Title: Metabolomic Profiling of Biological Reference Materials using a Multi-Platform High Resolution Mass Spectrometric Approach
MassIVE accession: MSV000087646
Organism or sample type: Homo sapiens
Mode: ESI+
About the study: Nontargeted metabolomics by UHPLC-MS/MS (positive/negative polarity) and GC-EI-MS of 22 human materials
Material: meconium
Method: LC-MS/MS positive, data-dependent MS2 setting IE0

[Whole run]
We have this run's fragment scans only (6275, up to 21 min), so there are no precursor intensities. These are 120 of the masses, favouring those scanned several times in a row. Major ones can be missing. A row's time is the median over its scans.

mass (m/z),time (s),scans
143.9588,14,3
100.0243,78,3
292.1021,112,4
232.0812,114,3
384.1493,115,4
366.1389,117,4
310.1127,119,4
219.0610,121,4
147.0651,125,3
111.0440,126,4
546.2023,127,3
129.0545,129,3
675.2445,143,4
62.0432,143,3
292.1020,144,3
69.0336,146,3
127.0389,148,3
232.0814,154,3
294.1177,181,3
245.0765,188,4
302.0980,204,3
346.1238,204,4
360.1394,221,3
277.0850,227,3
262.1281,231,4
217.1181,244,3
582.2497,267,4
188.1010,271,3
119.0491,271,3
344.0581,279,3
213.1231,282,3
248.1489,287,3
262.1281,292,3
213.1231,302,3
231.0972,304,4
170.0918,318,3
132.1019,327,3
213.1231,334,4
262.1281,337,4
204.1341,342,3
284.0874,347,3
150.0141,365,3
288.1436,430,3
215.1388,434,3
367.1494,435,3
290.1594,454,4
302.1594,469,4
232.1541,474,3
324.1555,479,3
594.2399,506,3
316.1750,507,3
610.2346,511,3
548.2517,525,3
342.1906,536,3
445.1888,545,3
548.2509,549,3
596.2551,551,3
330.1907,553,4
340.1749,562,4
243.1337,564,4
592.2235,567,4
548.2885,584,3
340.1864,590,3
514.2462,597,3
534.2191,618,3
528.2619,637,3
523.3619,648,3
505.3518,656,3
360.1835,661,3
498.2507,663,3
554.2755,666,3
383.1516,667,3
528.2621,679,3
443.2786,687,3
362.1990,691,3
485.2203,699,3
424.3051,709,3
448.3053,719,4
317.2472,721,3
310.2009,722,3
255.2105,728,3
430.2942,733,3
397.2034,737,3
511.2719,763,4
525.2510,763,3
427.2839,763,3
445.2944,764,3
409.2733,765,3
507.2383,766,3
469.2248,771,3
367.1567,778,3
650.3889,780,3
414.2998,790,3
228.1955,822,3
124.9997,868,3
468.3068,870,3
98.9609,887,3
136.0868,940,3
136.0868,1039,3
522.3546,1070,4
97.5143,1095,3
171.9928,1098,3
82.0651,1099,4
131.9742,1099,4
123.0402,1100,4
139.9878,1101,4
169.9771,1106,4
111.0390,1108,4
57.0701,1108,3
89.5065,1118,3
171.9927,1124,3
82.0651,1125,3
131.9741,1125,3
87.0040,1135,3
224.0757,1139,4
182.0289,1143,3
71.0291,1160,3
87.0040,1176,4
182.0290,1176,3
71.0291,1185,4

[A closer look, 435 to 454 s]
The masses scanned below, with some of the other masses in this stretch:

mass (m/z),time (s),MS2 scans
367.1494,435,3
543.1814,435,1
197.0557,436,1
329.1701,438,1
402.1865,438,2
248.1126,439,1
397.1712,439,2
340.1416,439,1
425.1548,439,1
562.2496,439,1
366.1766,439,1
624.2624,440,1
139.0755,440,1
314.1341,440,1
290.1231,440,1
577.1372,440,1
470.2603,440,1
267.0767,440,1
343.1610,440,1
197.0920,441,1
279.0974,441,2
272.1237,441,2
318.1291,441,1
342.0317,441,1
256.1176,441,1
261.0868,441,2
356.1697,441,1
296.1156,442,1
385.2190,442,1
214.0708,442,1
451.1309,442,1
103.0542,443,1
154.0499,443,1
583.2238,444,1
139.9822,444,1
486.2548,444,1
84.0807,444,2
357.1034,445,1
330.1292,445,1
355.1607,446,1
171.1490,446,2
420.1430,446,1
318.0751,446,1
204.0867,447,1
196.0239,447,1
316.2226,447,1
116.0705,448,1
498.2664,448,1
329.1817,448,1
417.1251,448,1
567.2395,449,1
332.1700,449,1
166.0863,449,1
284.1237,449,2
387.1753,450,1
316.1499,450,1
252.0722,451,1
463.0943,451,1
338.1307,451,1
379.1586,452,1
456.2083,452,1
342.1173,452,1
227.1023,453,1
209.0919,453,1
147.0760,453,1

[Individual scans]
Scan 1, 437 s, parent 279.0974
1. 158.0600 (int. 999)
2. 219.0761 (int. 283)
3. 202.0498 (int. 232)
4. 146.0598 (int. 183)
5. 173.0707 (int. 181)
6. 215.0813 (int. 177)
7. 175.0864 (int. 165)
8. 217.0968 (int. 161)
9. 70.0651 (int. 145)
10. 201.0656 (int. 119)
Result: Ion C13H15N2O5+, likely [M+H]+ of C13H14N2O5; structure open.
Ranked candidates for C13H14N2O5 [M+H]+:
  CC(=O)NC(CC1(O)C(=O)Nc2ccccc21)C(=O)O (in silico), p=0.15
  CC(=O)N1C(C(=O)O)CC2(O)c3ccccc3NC12O, p=0.05
  CC(=O)N1C(C(=O)O)CC2(O)c3cc(O)ccc3NC12, p=0.04
  not listed, p=0.76
Fragment ions:
  m/z 70.0651 C4H8N+
  m/z 146.0598 C9H8NO+
  m/z 158.0600 C10H8NO+
  m/z 173.0707 C10H9N2O+
  m/z 175.0864 C10H11N2O+
  m/z 201.0656 C11H9N2O2+
  m/z 202.0498 C11H8NO3+
  m/z 215.0813 C12H11N2O2+
  m/z 217.0968 C12H13N2O2+
  m/z 219.0761 C11H11N2O3+

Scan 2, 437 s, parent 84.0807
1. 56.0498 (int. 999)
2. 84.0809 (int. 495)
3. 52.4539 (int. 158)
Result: Composition C5H10N+; not identified further. A better scan would help confirm this.
Ranked candidates for C5H11NO [M+H-H2O]+:
  Prolinol, OCC1CCCN1, p=0.08
  piperidin-4-ol, OC1CCNCC1, p=0.03
  not listed, p=0.89
Fragment ions:
  m/z 56.0498 C3H6N+
  m/z 84.0809 C5H10N+ (precursor)

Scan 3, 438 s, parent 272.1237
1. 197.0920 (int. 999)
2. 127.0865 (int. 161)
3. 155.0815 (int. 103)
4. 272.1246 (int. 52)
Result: Ion C11H18N3O5+, likely [M+H]+ of C11H17N3O5; structure open.
Fragment ions:
  m/z 127.0865 C6H11N2O+
  m/z 155.0815 C7H11N2O2+
  m/z 197.0920 C9H13N2O3+
  m/z 272.1246 C11H18N3O5+ (precursor)

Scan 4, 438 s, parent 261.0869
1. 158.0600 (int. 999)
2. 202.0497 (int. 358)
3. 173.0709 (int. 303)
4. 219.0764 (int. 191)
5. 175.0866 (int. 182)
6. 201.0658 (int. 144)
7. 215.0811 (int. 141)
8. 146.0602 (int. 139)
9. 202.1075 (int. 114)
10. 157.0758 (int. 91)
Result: Comes out with scan 1, and together they fit one molecule, C13H14N2O5, as [M+H]+ there and [M+H-H2O]+ here. So this ion is probably C13H13N2O4+.
Fragment ions:
  m/z 146.0602 C9H8NO+
  m/z 157.0758 C10H9N2+
  m/z 158.0600 C10H8NO+
  m/z 173.0709 C10H9N2O+
  m/z 175.0866 C10H11N2O+
  m/z 201.0658 C11H9N2O2+
  m/z 202.0497 C11H8NO3+
  m/z 215.0811 C12H11N2O2+
  m/z 219.0764 C11H11N2O3+

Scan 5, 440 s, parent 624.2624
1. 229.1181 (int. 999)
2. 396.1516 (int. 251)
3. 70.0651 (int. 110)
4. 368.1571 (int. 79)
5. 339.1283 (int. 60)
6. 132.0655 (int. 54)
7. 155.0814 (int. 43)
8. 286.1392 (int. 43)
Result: Fragments with one fitting formula: 132.0655 C5H10NO3+, 70.0651 C4H8N+.

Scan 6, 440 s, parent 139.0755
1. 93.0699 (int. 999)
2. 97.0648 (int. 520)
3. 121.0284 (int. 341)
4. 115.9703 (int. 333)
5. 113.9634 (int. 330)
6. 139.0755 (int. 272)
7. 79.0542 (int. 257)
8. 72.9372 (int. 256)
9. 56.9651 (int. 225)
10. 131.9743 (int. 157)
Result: Composition C8H11O2+; not identified further.

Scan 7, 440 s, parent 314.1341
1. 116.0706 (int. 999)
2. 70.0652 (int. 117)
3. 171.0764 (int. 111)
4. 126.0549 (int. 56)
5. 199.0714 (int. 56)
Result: Ion C13H20N3O6+, likely [M+H]+ of C13H19N3O6; structure open.
Ranked candidates:
  O=C1CCC(C(=O)NC(CO)C(=O)N2CCCC2C(=O)O)N1 as [M+H]+ (in silico), p=0.19
  Glu-Ser-Pro, NC(CCC(=O)O)C(=O)NC(CO)C(=O)N1CCCC1C(=O)O as [M+H-H2O]+, p=0.04
  not listed, p=0.77
Fragment ions:
  m/z 70.0652 C4H8N+
  m/z 116.0706 C5H10NO2+
  m/z 126.0549 C6H8NO2+
  m/z 171.0764 C7H11N2O3+
  m/z 199.0714 C8H11N2O4+

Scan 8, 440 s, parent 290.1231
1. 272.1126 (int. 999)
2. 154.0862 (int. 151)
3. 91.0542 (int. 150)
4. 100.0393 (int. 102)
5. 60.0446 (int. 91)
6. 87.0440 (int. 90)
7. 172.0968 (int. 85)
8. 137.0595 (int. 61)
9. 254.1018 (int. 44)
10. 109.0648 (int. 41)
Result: Ion C12H20NO7+, likely [M+H]+ of C12H19NO7; structure open.
Fragment ions:
  m/z 60.0446 C2H6NO+
  m/z 87.0440 C4H7O2+
  m/z 91.0542 C7H7+
  m/z 100.0393 C4H6NO2+
  m/z 109.0648 C7H9O+
  m/z 137.0595 C8H9O2+
  m/z 154.0862 C8H12NO2+
  m/z 172.0968 C8H14NO3+
  m/z 254.1018 C12H16NO5+
  m/z 272.1126 C12H18NO6+

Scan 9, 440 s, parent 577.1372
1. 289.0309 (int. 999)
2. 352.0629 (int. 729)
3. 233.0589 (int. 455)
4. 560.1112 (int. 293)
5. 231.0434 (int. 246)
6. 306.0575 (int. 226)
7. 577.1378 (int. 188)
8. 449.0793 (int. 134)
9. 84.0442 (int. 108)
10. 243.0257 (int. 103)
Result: Ranked ion formulas (unconfirmed): C28H25N4O8S+ 0.25. Losses from the precursor: NH3 to 560.1112. Fragments with one fitting formula: 84.0442 C4H6NO+.

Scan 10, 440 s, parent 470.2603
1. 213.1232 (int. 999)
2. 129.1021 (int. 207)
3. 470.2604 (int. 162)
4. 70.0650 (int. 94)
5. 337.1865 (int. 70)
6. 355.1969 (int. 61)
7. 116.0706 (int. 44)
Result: Ranked ion formulas (unconfirmed): C21H36N5O7+ 0.29. Fragments with one fitting formula: 129.1021 C6H13N2O+, 70.0650 C4H8N+.

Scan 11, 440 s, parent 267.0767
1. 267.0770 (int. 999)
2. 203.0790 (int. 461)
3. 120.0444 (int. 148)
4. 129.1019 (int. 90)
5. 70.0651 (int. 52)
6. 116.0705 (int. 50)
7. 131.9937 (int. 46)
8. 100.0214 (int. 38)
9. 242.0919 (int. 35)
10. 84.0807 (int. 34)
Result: Fragments with one fitting formula: 129.1019 C6H13N2O+, 116.0705 C5H10NO2+, 84.0807 C5H10N+, 70.0651 C4H8N+.

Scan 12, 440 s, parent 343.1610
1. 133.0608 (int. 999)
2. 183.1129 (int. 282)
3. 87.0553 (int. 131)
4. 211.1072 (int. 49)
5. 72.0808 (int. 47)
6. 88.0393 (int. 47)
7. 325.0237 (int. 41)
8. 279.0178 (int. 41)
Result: Ion C14H23N4O6+, likely [M+H]+ of C14H22N4O6; structure open. Likely class: Polypeptides.
Fragment ions:
  m/z 72.0808 C4H10N+
  m/z 87.0553 C3H7N2O+
  m/z 88.0393 C3H6NO2+
  m/z 133.0608 C4H9N2O3+
  m/z 183.1129 C9H15N2O2+
  m/z 211.1072 C10H15N2O3+

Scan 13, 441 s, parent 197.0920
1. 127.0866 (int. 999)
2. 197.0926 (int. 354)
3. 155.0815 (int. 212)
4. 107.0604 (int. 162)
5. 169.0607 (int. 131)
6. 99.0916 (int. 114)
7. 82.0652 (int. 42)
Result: Composition C9H13N2O3+; not identified further.
Fragment ions:
  m/z 82.0652 C5H8N+
  m/z 99.0916 C5H11N2+
  m/z 107.0604 C6H7N2+
  m/z 127.0866 C6H11N2O+
  m/z 155.0815 C7H11N2O2+
  m/z 169.0607 C7H9N2O3+
  m/z 197.0926 C9H13N2O3+ (precursor)

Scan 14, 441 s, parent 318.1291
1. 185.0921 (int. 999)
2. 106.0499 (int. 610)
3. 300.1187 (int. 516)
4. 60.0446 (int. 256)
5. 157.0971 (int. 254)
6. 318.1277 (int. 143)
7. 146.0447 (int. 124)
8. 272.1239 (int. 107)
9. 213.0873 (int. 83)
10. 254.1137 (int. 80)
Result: Ion C12H20N3O7+, likely [M+H]+ of C12H19N3O7; structure open. Likely class: Carboxylic acids and derivatives.
Fragment ions:
  m/z 60.0446 C2H6NO+
  m/z 106.0499 C3H8NO3+
  m/z 146.0447 C5H8NO4+
  m/z 157.0971 C7H13N2O2+
  m/z 185.0921 C8H13N2O3+
  m/z 213.0873 C9H13N2O4+
  m/z 254.1137 C11H16N3O4+
  m/z 272.1239 C11H18N3O5+
  m/z 300.1187 C12H18N3O6+
  m/z 318.1277 C12H20N3O7+ (precursor)

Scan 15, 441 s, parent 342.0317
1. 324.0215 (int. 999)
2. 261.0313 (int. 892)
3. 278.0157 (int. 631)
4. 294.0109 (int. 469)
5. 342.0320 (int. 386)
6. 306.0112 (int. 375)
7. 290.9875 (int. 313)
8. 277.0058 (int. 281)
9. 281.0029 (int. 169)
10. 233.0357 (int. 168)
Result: Losses from the precursor: H2O to 324.0215, 2 H2O to 306.0112, CH2O2 + H2O to 278.0157.

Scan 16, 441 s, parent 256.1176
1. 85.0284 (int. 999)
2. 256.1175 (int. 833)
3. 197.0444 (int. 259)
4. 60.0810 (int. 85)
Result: Composition C12H18NO5+; not identified further.
Fragment ions:
  m/z 60.0810 C3H10N+
  m/z 85.0284 C4H5O2+
  m/z 197.0444 C9H9O5+
  m/z 256.1175 C12H18NO5+ (precursor)

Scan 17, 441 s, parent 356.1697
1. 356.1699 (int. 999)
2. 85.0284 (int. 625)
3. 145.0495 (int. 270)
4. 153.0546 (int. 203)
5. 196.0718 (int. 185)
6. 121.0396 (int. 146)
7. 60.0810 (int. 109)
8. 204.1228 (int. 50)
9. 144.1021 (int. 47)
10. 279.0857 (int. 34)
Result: Composition C17H26NO7+; not identified further.
Fragment ions:
  m/z 60.0810 C3H10N+
  m/z 85.0284 C4H5O2+
  m/z 144.1021 C7H14NO2+
  m/z 145.0495 C6H9O4+
  m/z 153.0546 C8H9O3+
  m/z 204.1228 C9H18NO4+
  m/z 279.0857 C14H15O6+
  m/z 356.1699 C17H26NO7+ (precursor)

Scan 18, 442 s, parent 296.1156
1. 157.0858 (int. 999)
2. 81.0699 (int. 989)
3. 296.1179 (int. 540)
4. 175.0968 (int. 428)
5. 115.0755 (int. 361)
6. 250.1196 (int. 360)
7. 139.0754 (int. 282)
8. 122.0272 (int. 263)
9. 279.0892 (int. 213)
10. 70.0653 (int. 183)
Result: Tentative composition C11H22NO6S+.
Fragment ions:
  m/z 70.0653 C4H8N+
  m/z 81.0699 C6H9+
  m/z 115.0755 C6H11O2+
  m/z 122.0272 C3H8NO2S+
  m/z 139.0754 C8H11O2+
  m/z 157.0858 C8H13O3+
  m/z 175.0968 C8H15O4+
  m/z 279.0892 C11H19O6S+
  m/z 296.1179 C11H22NO6S+ (precursor)

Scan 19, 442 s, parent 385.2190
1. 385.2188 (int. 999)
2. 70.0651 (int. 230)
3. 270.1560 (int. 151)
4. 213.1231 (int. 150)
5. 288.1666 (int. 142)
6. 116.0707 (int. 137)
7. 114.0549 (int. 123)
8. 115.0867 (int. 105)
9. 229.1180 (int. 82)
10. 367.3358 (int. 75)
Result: Ion C16H29N6O5+, likely [M+H]+ of C16H28N6O5; structure open. Likely class: Polypeptides.
Fragment ions:
  m/z 70.0651 C4H8N+
  m/z 114.0549 C5H8NO2+
  m/z 115.0867 C5H11N2O+
  m/z 116.0707 C5H10NO2+
  m/z 213.1231 C10H17N2O3+
  m/z 229.1180 C10H17N2O4+
  m/z 270.1560 C11H20N5O3+
  m/z 288.1666 C11H22N5O4+
  m/z 385.2188 C16H29N6O5+ (precursor)

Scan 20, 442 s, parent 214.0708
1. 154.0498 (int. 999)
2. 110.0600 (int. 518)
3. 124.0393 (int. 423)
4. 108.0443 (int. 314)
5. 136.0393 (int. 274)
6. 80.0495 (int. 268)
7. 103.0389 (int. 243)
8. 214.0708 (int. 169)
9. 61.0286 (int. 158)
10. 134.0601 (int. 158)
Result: Composition C9H12NO5+; not identified further.
Fragment ions:
  m/z 61.0286 C2H5O2+
  m/z 80.0495 C5H6N+
  m/z 103.0389 C4H7O3+
  m/z 108.0443 C6H6NO+
  m/z 110.0600 C6H8NO+
  m/z 124.0393 C6H6NO2+
  m/z 134.0601 C8H8NO+
  m/z 136.0393 C7H6NO2+
  m/z 154.0498 C7H8NO3+
  m/z 214.0708 C9H12NO5+ (precursor)

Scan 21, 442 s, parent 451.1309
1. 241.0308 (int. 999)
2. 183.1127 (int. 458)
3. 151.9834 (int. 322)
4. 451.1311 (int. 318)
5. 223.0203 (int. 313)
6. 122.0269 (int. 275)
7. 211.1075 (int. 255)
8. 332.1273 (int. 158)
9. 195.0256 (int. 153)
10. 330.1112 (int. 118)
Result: Ion C16H27N4O7S2+, likely [M+H]+ of C16H26N4O7S2; structure open.
Ranked candidates for C16H26N4O7S2 [M+H]+:
  CC(C)C(NC(=O)C1CCC(=O)N1)C(=O)NC(CSSCC(N)C(=O)O)C(=O)O (in silico), p=0.17
  not listed, p=0.83
Fragment ions:
  m/z 122.0269 C3H8NO2S+
  m/z 183.1127 C9H15N2O2+
  m/z 211.1075 C10H15N2O3+
  m/z 330.1112 C13H20N3O5S+
  m/z 332.1273 C13H22N3O5S+
  m/z 451.1311 C16H27N4O7S2+ (precursor)

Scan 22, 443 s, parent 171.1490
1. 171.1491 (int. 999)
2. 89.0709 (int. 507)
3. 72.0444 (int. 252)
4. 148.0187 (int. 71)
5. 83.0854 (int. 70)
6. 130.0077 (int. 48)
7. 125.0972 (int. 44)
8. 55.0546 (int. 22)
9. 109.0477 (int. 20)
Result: Ion C9H19N2O+, likely [M+H]+ of C9H18N2O; structure open.
Ranked candidates for C9H18N2O [M+H]+:
  3-Cyclohexyl-1,1-dimethylurea, CN(C)C(=O)NC1CCCCC1, p=0.37
  not listed, p=0.63
Fragment ions:
  m/z 55.0546 C4H7+
  m/z 72.0444 C3H6NO+
  m/z 83.0854 C6H11+
  m/z 89.0709 C3H9N2O+
  m/z 171.1491 C9H19N2O+ (precursor)

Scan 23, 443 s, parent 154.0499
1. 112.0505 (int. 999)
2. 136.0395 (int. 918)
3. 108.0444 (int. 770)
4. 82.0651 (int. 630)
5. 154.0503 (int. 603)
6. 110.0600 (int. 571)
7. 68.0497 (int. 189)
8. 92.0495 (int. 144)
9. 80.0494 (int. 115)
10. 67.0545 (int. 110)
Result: Composition C7H8NO3+; not identified further.
Ranked candidates for C7H7NO3 [M+H]+:
  3-Hydroxyanthranilic acid, Nc1c(O)cccc1C(=O)O, p=0.03
  5-Aminosalicylic acid, Nc1ccc(O)c(C(=O)O)c1, p=0.03
  3-amino-4-hydroxybenzoic acid, Nc1cc(C(=O)O)ccc1O, p=0.03
  2-Amino-5-hydroxybenzoic acid, Nc1ccc(O)cc1C(=O)O, p=0.03
  not listed, p=0.88
Fragment ions:
  m/z 67.0545 C5H7+
  m/z 68.0497 C4H6N+
  m/z 80.0494 C5H6N+
  m/z 82.0651 C5H8N+
  m/z 92.0495 C6H6N+
  m/z 108.0444 C6H6NO+
  m/z 110.0600 C6H8NO+
  m/z 136.0395 C7H6NO2+
  m/z 154.0503 C7H8NO3+ (precursor)

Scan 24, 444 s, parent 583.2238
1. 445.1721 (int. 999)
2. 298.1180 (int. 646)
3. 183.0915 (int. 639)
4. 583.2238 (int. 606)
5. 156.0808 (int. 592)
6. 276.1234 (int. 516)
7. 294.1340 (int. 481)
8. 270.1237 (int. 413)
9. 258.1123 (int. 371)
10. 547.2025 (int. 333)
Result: Ranked ion formulas (unconfirmed): C25H35N4O12+ 0.72; C26H39N4O7S2+ 0.09. The first would be C25H34N4O12 as [M+H]+. Under C25H35N4O12+: peaks explained: 547.2025 C25H31N4O10+, 298.1180 C16H16N3O3+, 294.1340 C15H20NO5+, 276.1234 C15H18NO4+, 270.1237 C15H16N3O2+, 258.1123 C15H16NO3+, 183.0915 C12H11N2+, 156.0808 C11H10N+. Losses from the precursor: 2 H2O to 547.2025.

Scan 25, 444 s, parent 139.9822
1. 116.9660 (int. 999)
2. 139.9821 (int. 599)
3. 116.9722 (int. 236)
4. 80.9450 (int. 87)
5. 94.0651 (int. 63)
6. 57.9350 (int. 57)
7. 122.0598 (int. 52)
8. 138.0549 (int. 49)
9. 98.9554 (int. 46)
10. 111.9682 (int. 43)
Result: Likely inorganic or metal-containing ion.

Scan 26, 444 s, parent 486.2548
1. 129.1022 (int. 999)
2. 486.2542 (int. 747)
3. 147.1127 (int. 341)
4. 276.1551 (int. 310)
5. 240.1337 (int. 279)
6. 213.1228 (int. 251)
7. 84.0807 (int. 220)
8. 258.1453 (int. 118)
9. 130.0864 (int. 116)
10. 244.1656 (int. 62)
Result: Tentative composition C21H36N5O8+.
Fragment ions:
  m/z 84.0807 C5H10N+
  m/z 129.1022 C6H13N2O+
  m/z 130.0864 C6H12NO2+
  m/z 147.1127 C6H15N2O2+
  m/z 213.1228 C10H17N2O3+
  m/z 240.1337 C11H18N3O3+
  m/z 244.1656 C11H22N3O3+
  m/z 258.1453 C11H20N3O4+
  m/z 276.1551 C11H22N3O5+
  m/z 486.2542 C21H36N5O8+ (precursor)

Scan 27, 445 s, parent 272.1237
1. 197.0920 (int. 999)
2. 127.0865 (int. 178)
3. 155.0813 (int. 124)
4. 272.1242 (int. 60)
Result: Ion C11H18N3O5+, likely [M+H]+ of C11H17N3O5; structure open. Likely class: Carboxylic acids and derivatives.
Fragment ions:
  m/z 127.0865 C6H11N2O+
  m/z 155.0813 C7H11N2O2+
  m/z 197.0920 C9H13N2O3+
  m/z 272.1242 C11H18N3O5+ (precursor)

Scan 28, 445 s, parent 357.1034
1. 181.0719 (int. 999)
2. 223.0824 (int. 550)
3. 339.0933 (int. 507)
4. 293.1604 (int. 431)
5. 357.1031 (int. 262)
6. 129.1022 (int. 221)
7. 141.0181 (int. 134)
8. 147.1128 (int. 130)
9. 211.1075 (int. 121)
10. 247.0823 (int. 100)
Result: Ranked ion formulas (unconfirmed): C13H17N4O8+ 0.88. The first would be C13H16N4O8 as [M+H]+. Under C13H17N4O8+: fragments: 339.0933 C13H15N4O7+, 247.0823 C11H11N4O3+, 223.0824 C9H11N4O3+, 211.1075 C10H15N2O3+, 181.0719 C7H9N4O2+, 141.0181 C6H5O4+, 129.1022 C6H13N2O+. Losses from the precursor: H2O to 339.0933, C6H8O6 to 181.0719.

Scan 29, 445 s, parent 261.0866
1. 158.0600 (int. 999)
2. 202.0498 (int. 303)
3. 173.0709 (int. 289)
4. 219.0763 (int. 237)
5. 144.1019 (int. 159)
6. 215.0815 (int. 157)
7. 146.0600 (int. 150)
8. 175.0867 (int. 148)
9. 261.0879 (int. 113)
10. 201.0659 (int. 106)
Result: Comes out with scan 1, and together they fit one molecule, C13H14N2O5, as [M+H]+ there and [M+H-H2O]+ here. The ion is then C13H13N2O4+.
Fragment ions:
  m/z 146.0600 C9H8NO+
  m/z 158.0600 C10H8NO+
  m/z 173.0709 C10H9N2O+
  m/z 175.0867 C10H11N2O+
  m/z 201.0659 C11H9N2O2+
  m/z 202.0498 C11H8NO3+
  m/z 215.0815 C12H11N2O2+
  m/z 219.0763 C11H11N2O3+
  m/z 261.0879 C13H13N2O4+ (precursor)

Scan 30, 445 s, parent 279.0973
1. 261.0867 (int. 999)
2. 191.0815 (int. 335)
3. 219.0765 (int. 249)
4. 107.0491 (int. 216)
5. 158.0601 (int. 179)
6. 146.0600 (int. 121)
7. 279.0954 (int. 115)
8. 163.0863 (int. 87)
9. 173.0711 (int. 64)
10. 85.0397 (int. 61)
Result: Ion C13H15N2O5+, likely [M+H]+ of C13H14N2O5; structure open.
Ranked candidates for C13H14N2O5 [M+H]+:
  O=C(O)CC1NC(=O)C(Cc2ccc(O)cc2)NC1=O (in silico), p=0.19
  not listed, p=0.81
Fragment ions:
  m/z 85.0397 C3H5N2O+
  m/z 107.0491 C7H7O+
  m/z 146.0600 C9H8NO+
  m/z 158.0601 C10H8NO+
  m/z 163.0863 C9H11N2O+
  m/z 173.0711 C10H9N2O+
  m/z 191.0815 C10H11N2O2+
  m/z 219.0765 C11H11N2O3+
  m/z 261.0867 C13H13N2O4+
  m/z 279.0954 C13H15N2O5+ (precursor)

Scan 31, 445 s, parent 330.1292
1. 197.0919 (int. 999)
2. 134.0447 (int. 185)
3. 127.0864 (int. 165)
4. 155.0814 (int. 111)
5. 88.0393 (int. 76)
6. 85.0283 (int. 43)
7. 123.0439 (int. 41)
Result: Ion C13H20N3O7+, likely [M+H]+ of C13H19N3O7; structure open. Likely class: Carboxylic acids and derivatives.
Ranked candidates for C13H19N3O7 [M+H]+:
  CC(C)C1N=C(O)C(CC(=O)NC(CC(=O)O)C(=O)O)N=C1O (in silico), p=0.10
  not listed, p=0.90
Fragment ions:
  m/z 85.0283 C4H5O2+
  m/z 88.0393 C3H6NO2+
  m/z 123.0439 C7H7O2+
  m/z 127.0864 C6H11N2O+
  m/z 134.0447 C4H8NO4+
  m/z 155.0814 C7H11N2O2+
  m/z 197.0919 C9H13N2O3+

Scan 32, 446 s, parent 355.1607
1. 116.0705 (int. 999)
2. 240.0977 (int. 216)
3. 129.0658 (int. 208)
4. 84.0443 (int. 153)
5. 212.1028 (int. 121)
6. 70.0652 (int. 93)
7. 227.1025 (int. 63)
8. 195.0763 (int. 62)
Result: Ion C15H23N4O6+, likely [M+H]+ of C15H22N4O6; structure open. Likely class: Polypeptides.
Ranked candidates for C15H22N4O6 [M+H]+:
  NC(=O)CCC(NC(=O)C1CCC(=O)N1)C(=O)N1CCCC1C(=O)O (in silico), p=0.22
  not listed, p=0.78
Fragment ions:
  m/z 70.0652 C4H8N+
  m/z 84.0443 C4H6NO+
  m/z 116.0705 C5H10NO2+
  m/z 129.0658 C5H9N2O2+
  m/z 195.0763 C9H11N2O3+
  m/z 212.1028 C9H14N3O3+
  m/z 227.1025 C10H15N2O4+
  m/z 240.0977 C10H14N3O4+

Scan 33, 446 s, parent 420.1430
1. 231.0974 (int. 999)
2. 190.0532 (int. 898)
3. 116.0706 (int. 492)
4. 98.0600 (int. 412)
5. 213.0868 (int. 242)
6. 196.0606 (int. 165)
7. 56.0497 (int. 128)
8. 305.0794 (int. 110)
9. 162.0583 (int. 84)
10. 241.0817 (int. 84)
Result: Ion C16H26N3O8S+, likely [M+H]+ of C16H25N3O8S; structure open. Likely class: Polypeptides.
Ranked candidates for C16H25N3O8S [M+H]+:
  CC(=O)NC(CCS(C)=O)C(=O)NC(CC(=O)O)C(=O)N1CCCC1C(=O)O (in silico), p=0.19
  not listed, p=0.81
Fragment ions:
  m/z 56.0497 C3H6N+
  m/z 98.0600 C5H8NO+
  m/z 116.0706 C5H10NO2+
  m/z 162.0583 C6H12NO2S+
  m/z 190.0532 C7H12NO3S+
  m/z 196.0606 C9H10NO4+
  m/z 213.0868 C9H13N2O4+
  m/z 231.0974 C9H15N2O5+
  m/z 241.0817 C10H13N2O5+
  m/z 305.0794 C11H17N2O6S+

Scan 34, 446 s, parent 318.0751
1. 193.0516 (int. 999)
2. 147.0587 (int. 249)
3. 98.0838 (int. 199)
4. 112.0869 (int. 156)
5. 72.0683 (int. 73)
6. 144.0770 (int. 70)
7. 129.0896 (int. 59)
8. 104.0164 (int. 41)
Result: Ranked ion formulas (unconfirmed): C11H16N3O6S+ 0.67. The first would be C11H15N3O6S as [M+H]+. Under C11H16N3O6S+: peaks explained: 147.0587 C5H11N2OS+, 144.0770 C5H10N3O2+, 112.0869 C5H10N3+, 104.0164 C3H6NOS+.

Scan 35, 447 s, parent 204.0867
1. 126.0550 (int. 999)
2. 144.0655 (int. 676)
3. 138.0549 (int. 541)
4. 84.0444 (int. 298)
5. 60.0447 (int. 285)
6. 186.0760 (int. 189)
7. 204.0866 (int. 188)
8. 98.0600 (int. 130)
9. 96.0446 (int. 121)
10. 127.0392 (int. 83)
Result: N-acetylglucosamine, C8H15NO6, [M+H-H2O]+, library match (level 2). SMILES CC(=O)NC1C(O)OC(CO)C(O)C1O The isomer N-Acetyl-D-Mannosamine (CC(O)=NC(C=O)C(O)C(O)C(O)CO) fits about as well. Belongs to Organic oxygen compounds > Organooxygen compounds.
Fragment ions:
  m/z 60.0447 C2H6NO+
  m/z 84.0444 C4H6NO+
  m/z 96.0446 C5H6NO+
  m/z 98.0600 C5H8NO+
  m/z 126.0550 C6H8NO2+
  m/z 127.0392 C6H7O3+
  m/z 138.0549 C7H8NO2+
  m/z 144.0655 C6H10NO3+
  m/z 186.0760 C8H12NO4+
  m/z 204.0866 C8H14NO5+ (precursor)

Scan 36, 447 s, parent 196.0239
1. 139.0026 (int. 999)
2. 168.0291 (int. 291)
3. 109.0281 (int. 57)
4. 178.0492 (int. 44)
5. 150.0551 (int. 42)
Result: Tentative composition C8H6NO5+.
Fragment ions:
  m/z 109.0281 C6H5O2+
  m/z 168.0291 C7H6NO4+

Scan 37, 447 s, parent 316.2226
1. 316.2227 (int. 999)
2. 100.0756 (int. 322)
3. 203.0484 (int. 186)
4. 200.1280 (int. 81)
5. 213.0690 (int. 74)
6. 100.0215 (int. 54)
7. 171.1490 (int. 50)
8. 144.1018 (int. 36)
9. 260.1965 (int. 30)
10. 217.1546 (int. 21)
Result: Ion C15H30N3O4+, likely [M+H]+ of C15H29N3O4; structure open.
Fragment ions:
  m/z 100.0756 C5H10NO+
  m/z 144.1018 C7H14NO2+
  m/z 171.1490 C9H19N2O+
  m/z 200.1280 C10H18NO3+
  m/z 217.1546 C10H21N2O3+
  m/z 260.1965 C12H26N3O3+
  m/z 316.2227 C15H30N3O4+ (precursor)

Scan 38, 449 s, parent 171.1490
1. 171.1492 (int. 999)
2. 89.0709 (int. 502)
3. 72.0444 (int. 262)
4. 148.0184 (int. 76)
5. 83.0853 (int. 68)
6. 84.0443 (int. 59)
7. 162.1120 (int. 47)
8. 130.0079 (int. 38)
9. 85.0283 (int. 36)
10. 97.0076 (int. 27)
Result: Ion C9H19N2O+, likely [M+H]+ of C9H18N2O; structure open.
Ranked candidates for C9H18N2O [M+H]+:
  3-Cyclohexyl-1,1-dimethylurea, CN(C)C(=O)NC1CCCCC1, p=0.37
  not listed, p=0.63
Fragment ions:
  m/z 72.0444 C3H6NO+
  m/z 83.0853 C6H11+
  m/z 84.0443 C4H6NO+
  m/z 89.0709 C3H9N2O+
  m/z 171.1492 C9H19N2O+ (precursor)

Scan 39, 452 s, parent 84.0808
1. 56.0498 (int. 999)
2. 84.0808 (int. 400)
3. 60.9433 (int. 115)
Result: Composition C5H10N+; not identified further. A better scan would help confirm this.
Ranked candidates for C5H11NO [M+H-H2O]+:
  Prolinol, OCC1CCCN1, p=0.08
  piperidin-4-ol, OC1CCNCC1, p=0.03
  not listed, p=0.89
Fragment ions:
  m/z 56.0498 C3H6N+
  m/z 84.0808 C5H10N+ (precursor)

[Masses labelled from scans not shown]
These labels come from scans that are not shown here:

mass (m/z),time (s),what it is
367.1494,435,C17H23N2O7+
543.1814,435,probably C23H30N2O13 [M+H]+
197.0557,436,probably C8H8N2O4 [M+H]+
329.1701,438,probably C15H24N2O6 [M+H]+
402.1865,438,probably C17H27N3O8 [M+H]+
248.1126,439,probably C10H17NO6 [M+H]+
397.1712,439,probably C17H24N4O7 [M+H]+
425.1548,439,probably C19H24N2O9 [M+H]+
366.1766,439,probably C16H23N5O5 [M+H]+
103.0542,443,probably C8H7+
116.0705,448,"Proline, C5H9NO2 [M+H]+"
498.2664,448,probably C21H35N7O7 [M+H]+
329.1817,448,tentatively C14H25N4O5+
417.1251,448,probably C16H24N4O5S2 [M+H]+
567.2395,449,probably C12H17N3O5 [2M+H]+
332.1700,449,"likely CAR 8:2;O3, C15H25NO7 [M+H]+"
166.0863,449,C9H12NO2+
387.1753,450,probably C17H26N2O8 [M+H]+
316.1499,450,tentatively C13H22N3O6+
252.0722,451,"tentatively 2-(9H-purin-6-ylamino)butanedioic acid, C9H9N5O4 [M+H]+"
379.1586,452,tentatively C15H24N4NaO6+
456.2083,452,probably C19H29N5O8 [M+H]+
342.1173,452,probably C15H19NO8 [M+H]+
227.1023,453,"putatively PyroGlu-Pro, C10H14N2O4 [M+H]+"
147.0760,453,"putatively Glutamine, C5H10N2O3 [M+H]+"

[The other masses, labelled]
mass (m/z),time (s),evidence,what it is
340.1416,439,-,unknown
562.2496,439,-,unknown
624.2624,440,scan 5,unknown
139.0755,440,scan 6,probably C8H11O2+
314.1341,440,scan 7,probably C13H19N3O6 [M+H]+
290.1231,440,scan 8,probably C12H19NO7 [M+H]+
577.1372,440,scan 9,unknown
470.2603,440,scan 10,unknown
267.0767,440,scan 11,unknown
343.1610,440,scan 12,probably C14H22N4O6 [M+H]+
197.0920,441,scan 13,C9H13N2O3+
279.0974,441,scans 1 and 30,probably C13H14N2O5 [M+H]+
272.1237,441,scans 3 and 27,probably C11H17N3O5 [M+H]+
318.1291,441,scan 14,probably C12H19N3O7 [M+H]+
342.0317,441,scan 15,unknown
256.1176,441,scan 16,C12H18NO5+
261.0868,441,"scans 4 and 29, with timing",probably [M+H-H2O]+ of the molecule that gives 279.0974 (C13H14N2O5)
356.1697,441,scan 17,C17H26NO7+
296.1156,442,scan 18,tentatively C11H22NO6S+
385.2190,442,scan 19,probably C16H28N6O5 [M+H]+
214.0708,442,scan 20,C9H12NO5+
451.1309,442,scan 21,probably C16H26N4O7S2 [M+H]+
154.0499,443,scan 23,C7H8NO3+
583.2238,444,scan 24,unknown
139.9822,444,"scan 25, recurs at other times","probably an inorganic or metal-containing ion (perhaps background, or a peak's tail)"
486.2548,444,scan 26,tentatively C21H36N5O8+
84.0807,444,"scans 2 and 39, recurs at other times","probably C5H10N+ (perhaps background, or a peak's tail)"
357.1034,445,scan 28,unknown
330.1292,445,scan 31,probably C13H19N3O7 [M+H]+
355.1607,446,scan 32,probably C15H22N4O6 [M+H]+
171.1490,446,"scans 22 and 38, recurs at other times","probably C9H18N2O [M+H]+ (perhaps background, or a peak's tail)"
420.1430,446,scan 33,probably C16H25N3O8S [M+H]+
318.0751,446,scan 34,unknown
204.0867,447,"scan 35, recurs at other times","putatively N-acetylglucosamine or an isomer, C8H15NO6 [M+H-H2O]+ (perhaps background, or a peak's tail)"
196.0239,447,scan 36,tentatively C8H6NO5+
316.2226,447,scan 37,probably C15H29N3O4 [M+H]+
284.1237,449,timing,probably [M+H]+ of the molecule that gives 567.2395 (C12H17N3O5)
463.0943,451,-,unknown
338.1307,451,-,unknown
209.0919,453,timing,probably [M+H-H2O]+ of the molecule that gives 227.1023 (putatively PyroGlu-Pro)

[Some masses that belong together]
- At 441 s, 2 masses probably come from one molecule, C13H14N2O5: 279.0974 [M+H]+ and 261.0868 [M+H-H2O]+.
- At 449 s, 2 masses probably come from one molecule, C12H17N3O5: 567.2395 [2M+H]+ and 284.1237 [M+H]+.
- At 453 s, 2 masses probably come from one molecule, putatively PyroGlu-Pro (C10H14N2O4): 227.1023 [M+H]+ and 209.0919 [M+H-H2O]+.